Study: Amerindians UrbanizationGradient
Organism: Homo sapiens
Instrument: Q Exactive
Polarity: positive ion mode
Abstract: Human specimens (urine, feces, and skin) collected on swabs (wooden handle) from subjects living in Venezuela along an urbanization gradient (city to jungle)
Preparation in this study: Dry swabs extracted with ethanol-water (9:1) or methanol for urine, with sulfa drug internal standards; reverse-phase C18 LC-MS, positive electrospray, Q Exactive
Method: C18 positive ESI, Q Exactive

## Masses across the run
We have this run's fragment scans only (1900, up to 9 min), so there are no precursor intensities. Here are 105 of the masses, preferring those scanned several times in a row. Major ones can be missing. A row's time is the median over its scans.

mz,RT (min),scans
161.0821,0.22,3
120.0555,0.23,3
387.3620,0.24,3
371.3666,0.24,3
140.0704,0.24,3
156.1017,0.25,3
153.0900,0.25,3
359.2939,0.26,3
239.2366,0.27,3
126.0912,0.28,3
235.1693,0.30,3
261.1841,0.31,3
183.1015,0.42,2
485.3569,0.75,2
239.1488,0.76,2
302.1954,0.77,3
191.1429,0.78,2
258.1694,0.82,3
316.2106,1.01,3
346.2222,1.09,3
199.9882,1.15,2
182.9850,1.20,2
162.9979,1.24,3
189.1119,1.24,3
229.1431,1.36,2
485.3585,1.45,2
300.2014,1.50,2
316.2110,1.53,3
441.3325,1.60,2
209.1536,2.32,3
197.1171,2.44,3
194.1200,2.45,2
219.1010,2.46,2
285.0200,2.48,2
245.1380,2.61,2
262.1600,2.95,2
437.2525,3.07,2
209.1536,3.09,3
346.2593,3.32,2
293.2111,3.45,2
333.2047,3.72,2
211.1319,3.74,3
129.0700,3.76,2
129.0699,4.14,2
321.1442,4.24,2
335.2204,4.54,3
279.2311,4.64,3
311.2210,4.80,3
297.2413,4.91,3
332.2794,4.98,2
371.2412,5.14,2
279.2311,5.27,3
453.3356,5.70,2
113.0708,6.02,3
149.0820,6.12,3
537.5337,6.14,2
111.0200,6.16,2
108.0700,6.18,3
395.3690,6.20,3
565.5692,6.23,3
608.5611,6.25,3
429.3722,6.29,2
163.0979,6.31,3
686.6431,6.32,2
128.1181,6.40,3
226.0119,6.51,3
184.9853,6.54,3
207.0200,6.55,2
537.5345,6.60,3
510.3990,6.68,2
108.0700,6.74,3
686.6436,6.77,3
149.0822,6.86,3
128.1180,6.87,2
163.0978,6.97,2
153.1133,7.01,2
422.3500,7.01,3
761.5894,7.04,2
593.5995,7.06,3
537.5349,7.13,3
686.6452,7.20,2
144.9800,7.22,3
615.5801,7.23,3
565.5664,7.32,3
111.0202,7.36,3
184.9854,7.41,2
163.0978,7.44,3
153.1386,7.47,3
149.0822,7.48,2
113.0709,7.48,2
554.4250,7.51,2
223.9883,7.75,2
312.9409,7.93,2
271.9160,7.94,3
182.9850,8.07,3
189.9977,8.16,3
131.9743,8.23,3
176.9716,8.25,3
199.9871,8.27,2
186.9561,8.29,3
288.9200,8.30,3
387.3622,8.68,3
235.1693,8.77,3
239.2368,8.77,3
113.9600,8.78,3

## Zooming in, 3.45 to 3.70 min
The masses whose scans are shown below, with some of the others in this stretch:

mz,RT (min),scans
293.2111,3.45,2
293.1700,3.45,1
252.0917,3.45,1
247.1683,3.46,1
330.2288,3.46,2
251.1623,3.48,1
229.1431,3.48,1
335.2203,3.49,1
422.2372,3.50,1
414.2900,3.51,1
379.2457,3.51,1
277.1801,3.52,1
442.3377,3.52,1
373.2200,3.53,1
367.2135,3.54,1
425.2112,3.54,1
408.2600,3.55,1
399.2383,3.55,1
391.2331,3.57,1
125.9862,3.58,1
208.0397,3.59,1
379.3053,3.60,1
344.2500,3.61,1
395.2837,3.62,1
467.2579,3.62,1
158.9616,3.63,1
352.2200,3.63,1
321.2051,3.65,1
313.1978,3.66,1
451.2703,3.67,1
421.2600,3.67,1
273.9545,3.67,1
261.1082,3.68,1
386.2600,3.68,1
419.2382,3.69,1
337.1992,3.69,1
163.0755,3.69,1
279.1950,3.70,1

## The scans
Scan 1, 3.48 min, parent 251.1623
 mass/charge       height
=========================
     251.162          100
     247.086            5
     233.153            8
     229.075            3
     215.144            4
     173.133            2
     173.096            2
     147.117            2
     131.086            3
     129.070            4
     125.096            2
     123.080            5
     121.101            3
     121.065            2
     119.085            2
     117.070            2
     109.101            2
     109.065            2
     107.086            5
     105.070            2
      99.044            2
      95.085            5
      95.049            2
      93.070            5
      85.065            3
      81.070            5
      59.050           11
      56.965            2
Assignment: Mass differences fit H2O to 233.153. Low-mass fragments fit 105.070 C8H9+, 95.085 C7H11+, 93.070 C7H9+, 81.070 C6H9+, 59.050 C3H7O+. No confident formula. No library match.

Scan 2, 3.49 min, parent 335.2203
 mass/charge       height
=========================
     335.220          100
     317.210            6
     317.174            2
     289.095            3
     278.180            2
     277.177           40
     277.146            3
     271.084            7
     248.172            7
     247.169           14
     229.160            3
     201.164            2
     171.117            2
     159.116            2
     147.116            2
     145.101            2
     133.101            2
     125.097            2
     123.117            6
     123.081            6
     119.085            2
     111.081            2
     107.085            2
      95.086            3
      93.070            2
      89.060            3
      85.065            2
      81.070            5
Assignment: Mass differences fit H2O to 317.210. Best ion formula, uncertain: C18H32NaO4+. Estimated probability 0.74.

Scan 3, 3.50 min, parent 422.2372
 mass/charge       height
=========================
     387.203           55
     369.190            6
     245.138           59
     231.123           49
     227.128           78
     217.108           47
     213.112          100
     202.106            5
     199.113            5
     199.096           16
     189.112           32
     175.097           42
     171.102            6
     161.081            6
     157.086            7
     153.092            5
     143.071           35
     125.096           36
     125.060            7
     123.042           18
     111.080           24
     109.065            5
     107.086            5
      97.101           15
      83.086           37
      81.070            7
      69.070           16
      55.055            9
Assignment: Best ion formula, uncertain: C19H36NO9+.

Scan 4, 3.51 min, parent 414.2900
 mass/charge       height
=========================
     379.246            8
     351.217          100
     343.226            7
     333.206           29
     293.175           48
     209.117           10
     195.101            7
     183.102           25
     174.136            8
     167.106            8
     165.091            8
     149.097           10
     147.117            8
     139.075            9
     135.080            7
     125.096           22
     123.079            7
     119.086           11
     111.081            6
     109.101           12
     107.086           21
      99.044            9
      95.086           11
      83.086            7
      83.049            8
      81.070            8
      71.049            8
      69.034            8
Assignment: Low-mass fragments fit 149.097 C10H13O+, 119.086 C9H11+, 109.101 C8H13+, 107.086 C8H11+, 95.086 C7H11+. No confident formula. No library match.

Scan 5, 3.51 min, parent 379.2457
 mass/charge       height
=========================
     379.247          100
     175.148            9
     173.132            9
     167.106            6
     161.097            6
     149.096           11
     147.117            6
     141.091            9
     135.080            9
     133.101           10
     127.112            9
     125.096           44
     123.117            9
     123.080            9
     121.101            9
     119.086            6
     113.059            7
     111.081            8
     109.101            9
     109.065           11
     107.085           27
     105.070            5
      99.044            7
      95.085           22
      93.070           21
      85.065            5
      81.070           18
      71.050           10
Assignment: Assigned ions: 125.096 C8H13O+, 109.065 C7H9O+, 107.085 C8H11+, 95.085 C7H11+, 93.070 C7H9+, 81.070 C6H9+. C22H35O5+; most likely C22H34O5 as [M+H]+. No structure assigned. Estimated probability 0.76.

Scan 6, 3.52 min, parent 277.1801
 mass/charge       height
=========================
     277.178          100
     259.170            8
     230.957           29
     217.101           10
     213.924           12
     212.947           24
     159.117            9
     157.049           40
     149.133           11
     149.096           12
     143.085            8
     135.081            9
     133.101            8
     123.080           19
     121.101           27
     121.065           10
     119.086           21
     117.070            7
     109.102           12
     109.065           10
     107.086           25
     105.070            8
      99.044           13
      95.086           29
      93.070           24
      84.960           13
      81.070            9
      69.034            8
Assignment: Mass differences fit H2O to 259.170. Low-mass fragments fit 119.086 C9H11+, 109.102 C8H13+, 107.086 C8H11+, 95.086 C7H11+, 93.070 C7H9+. No confident formula. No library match.

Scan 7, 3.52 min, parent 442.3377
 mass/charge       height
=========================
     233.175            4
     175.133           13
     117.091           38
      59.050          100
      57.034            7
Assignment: Likely PPG (7), CC(O)COC(C)COC(C)COC(C)COC(C)COC(C)COC(C)CO (C21H44O8, [M+NH4]+). Estimated probability 0.86. Class: Organooxygen compounds.
Candidates for C21H44O8 [M+NH4]+, with the chance of each:
  PPG (7), CC(O)COC(C)COC(C)COC(C)COC(C)COC(C)COC(C)CO 0.86
  CC(O)COCC(C)OCC(C)OCC(C)OCC(C)OCC(C)OCC(C)O 0.03
  other 0.11

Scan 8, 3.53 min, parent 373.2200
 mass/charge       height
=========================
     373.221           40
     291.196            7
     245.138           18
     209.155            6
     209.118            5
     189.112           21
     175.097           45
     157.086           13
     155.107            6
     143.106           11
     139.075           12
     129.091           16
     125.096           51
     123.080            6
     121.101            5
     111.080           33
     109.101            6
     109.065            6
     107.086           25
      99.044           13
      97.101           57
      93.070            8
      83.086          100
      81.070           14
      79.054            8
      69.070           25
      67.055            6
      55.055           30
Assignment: Best ion formula, uncertain: C19H33O7+. Estimated probability 0.88.

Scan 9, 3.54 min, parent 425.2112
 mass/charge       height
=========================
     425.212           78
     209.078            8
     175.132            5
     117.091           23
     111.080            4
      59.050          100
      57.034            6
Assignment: Low-mass fragments fit 59.050 C3H7O+, 57.034 C3H5O+. No confident formula. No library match.

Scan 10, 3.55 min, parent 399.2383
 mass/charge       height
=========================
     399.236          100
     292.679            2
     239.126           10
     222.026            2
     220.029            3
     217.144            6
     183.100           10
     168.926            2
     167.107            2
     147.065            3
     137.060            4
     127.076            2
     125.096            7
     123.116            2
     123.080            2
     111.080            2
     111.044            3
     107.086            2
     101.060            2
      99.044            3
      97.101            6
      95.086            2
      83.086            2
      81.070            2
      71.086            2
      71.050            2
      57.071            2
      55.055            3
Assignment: Peaks explained: 239.126 C11H20NaO4+, 217.144 C11H21O4+, 183.100 C8H16NaO3+, 137.060 C8H9O2+, 125.096 C8H13O+, 97.101 C7H13+. Best ion formula, uncertain: C19H36NaO7+.

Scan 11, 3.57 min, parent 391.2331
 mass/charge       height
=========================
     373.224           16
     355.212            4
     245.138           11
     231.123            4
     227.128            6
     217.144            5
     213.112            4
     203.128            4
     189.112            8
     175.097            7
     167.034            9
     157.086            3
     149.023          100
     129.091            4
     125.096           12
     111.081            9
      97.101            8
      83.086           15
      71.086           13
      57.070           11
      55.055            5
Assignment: Mass differences fit H2O to 373.224. Assigned ions: 373.224 C19H33O7+, 149.023 C8H5O3+. Best ion formula, uncertain: C19H35O8+.

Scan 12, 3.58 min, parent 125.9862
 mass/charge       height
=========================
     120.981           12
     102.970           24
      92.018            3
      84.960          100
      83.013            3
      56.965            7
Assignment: Likely calcium adduct ion: CaC3H4NO2+. Estimated probability 0.65.

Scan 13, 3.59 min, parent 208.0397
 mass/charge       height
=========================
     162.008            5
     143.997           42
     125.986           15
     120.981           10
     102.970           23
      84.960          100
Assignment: Likely calcium adduct ion: CaC7H10N3O2+. Estimated probability 0.80.

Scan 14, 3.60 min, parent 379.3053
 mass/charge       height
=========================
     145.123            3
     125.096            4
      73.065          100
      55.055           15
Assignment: Fragments: 73.065 C4H9O+, 55.055 C4H7+. Best ion formula, uncertain: C20H43O6+. Estimated probability 0.56.
Candidates for C20H42O6 [M+H]+, with the chance of each:
  4-[4-[4-[4-(4-hydroxybutoxy)butoxy]butoxy]butoxy]butan-1-ol, OCCCCOCCCCOCCCCOCCCCOCCCCO 0.35
  other 0.65

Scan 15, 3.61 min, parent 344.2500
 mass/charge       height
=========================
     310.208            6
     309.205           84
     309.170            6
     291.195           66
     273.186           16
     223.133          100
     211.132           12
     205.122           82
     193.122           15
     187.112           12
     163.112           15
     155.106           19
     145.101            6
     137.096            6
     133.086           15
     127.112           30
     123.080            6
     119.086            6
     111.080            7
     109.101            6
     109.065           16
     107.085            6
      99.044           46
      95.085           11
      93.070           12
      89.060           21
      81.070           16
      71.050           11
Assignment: Low-mass fragments fit 95.085 C7H11+, 93.070 C7H9+, 89.060 C4H9O2+, 81.070 C6H9+, 71.050 C4H7O+. Commonly read as 89.060 (polyethylene glycol unit), though other structures fit. No confident formula. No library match.

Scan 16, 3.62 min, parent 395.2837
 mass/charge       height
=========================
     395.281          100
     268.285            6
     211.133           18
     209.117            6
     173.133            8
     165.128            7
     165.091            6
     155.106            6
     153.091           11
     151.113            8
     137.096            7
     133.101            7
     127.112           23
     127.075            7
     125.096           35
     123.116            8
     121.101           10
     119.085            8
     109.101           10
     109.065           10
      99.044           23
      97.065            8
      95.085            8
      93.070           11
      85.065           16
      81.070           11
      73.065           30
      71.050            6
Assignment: Low-mass fragments fit 173.133 C13H17+, 109.101 C8H13+, 93.070 C7H9+, 81.070 C6H9+, 73.065 C4H9O+. No confident formula. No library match.

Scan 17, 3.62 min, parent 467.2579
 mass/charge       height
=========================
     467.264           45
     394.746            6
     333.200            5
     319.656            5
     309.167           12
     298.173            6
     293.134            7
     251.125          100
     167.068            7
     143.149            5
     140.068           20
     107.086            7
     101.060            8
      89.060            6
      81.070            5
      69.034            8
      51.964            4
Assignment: Low-mass fragments fit 107.086 C8H11+, 89.060 C4H9O2+, 81.070 C6H9+. No confident formula. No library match.

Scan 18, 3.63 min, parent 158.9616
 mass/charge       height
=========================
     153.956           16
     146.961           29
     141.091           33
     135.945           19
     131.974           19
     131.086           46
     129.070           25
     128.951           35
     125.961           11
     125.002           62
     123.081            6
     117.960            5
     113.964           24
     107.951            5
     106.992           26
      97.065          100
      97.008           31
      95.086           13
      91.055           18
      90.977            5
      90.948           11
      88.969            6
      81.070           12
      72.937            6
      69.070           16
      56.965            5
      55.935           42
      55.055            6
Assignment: Reads as salt cluster ion. Estimated probability 0.97.

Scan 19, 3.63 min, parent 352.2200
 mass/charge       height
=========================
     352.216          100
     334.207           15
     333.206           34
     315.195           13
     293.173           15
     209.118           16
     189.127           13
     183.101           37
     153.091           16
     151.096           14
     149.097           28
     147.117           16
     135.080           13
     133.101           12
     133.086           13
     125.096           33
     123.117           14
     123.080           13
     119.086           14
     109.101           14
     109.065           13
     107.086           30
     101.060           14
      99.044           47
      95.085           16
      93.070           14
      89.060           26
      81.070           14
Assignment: Best ion formula, uncertain: C20H31O5+. The selected precursor is its M+1 isotope peak. Estimated probability 0.64.

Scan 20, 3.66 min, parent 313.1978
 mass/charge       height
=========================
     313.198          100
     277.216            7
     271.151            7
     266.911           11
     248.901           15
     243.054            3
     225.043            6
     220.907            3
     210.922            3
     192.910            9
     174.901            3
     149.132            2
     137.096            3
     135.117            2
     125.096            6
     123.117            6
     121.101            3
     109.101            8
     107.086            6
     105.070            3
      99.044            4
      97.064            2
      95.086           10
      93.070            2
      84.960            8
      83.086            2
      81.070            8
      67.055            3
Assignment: Mass differences fit C3H6 to 271.151. C15H30NaO5+; most likely C15H30O5 as [M+Na]+. No structure assigned. This ion alone may not settle the call. Estimated probability 0.91.

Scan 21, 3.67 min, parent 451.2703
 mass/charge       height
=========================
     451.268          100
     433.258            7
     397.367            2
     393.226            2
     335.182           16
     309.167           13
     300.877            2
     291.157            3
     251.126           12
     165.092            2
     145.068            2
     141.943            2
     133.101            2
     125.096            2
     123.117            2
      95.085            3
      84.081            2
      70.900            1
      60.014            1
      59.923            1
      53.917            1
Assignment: Low-mass fragments fit 165.092 C10H13O2+, 133.101 C10H13+, 123.117 C9H15+, 95.085 C7H11+, 84.081 C5H10N+. No confident formula. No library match.

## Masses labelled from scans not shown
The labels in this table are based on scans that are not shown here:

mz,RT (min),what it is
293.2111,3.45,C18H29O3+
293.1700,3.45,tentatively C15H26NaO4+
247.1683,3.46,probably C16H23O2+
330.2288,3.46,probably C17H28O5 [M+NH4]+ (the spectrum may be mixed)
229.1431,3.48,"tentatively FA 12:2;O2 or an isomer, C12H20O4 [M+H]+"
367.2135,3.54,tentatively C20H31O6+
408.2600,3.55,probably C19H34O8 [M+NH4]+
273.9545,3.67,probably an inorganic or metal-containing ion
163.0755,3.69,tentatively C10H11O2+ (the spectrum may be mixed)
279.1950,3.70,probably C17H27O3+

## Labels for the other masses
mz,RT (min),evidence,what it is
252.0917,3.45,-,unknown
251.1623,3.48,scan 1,unknown
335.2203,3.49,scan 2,tentatively C18H32NaO4+
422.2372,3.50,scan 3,tentatively C19H36NO9+
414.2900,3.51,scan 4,unknown
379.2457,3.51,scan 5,probably C22H34O5 [M+H]+
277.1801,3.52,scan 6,unknown
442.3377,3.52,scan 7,"likely PPG (7), C21H44O8 [M+NH4]+, usually a lab contaminant"
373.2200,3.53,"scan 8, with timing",probably [M+H-H2O]+ of the molecule that gives 408.2600 (C19H34O8)
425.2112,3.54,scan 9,unknown
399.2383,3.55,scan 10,tentatively C19H36NaO7+
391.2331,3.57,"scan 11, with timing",probably [M+H]+ of the molecule that gives 408.2600 (C19H34O8)
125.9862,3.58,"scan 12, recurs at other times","probably a calcium adduct ion (perhaps background, or a peak's tail)"
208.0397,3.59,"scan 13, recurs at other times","probably a calcium adduct ion (perhaps background, or a peak's tail)"
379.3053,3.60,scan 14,tentatively C20H43O6+
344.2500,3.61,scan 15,unknown
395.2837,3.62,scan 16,unknown
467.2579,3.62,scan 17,unknown
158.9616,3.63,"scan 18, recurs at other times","probably a salt cluster ion (perhaps background, or a peak's tail)"
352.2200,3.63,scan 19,perhaps an isotope peak of C20H31O5+
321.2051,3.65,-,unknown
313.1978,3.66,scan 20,probably C15H30O5 [M+Na]+
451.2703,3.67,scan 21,unknown
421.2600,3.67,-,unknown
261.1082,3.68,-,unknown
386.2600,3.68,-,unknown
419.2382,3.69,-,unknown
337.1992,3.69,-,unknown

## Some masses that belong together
- At 3.55 min, 3 masses probably come from one molecule, C19H34O8: 408.2600 [M+NH4]+, 391.2331 [M+H]+ and 373.2200 [M+H-H2O]+.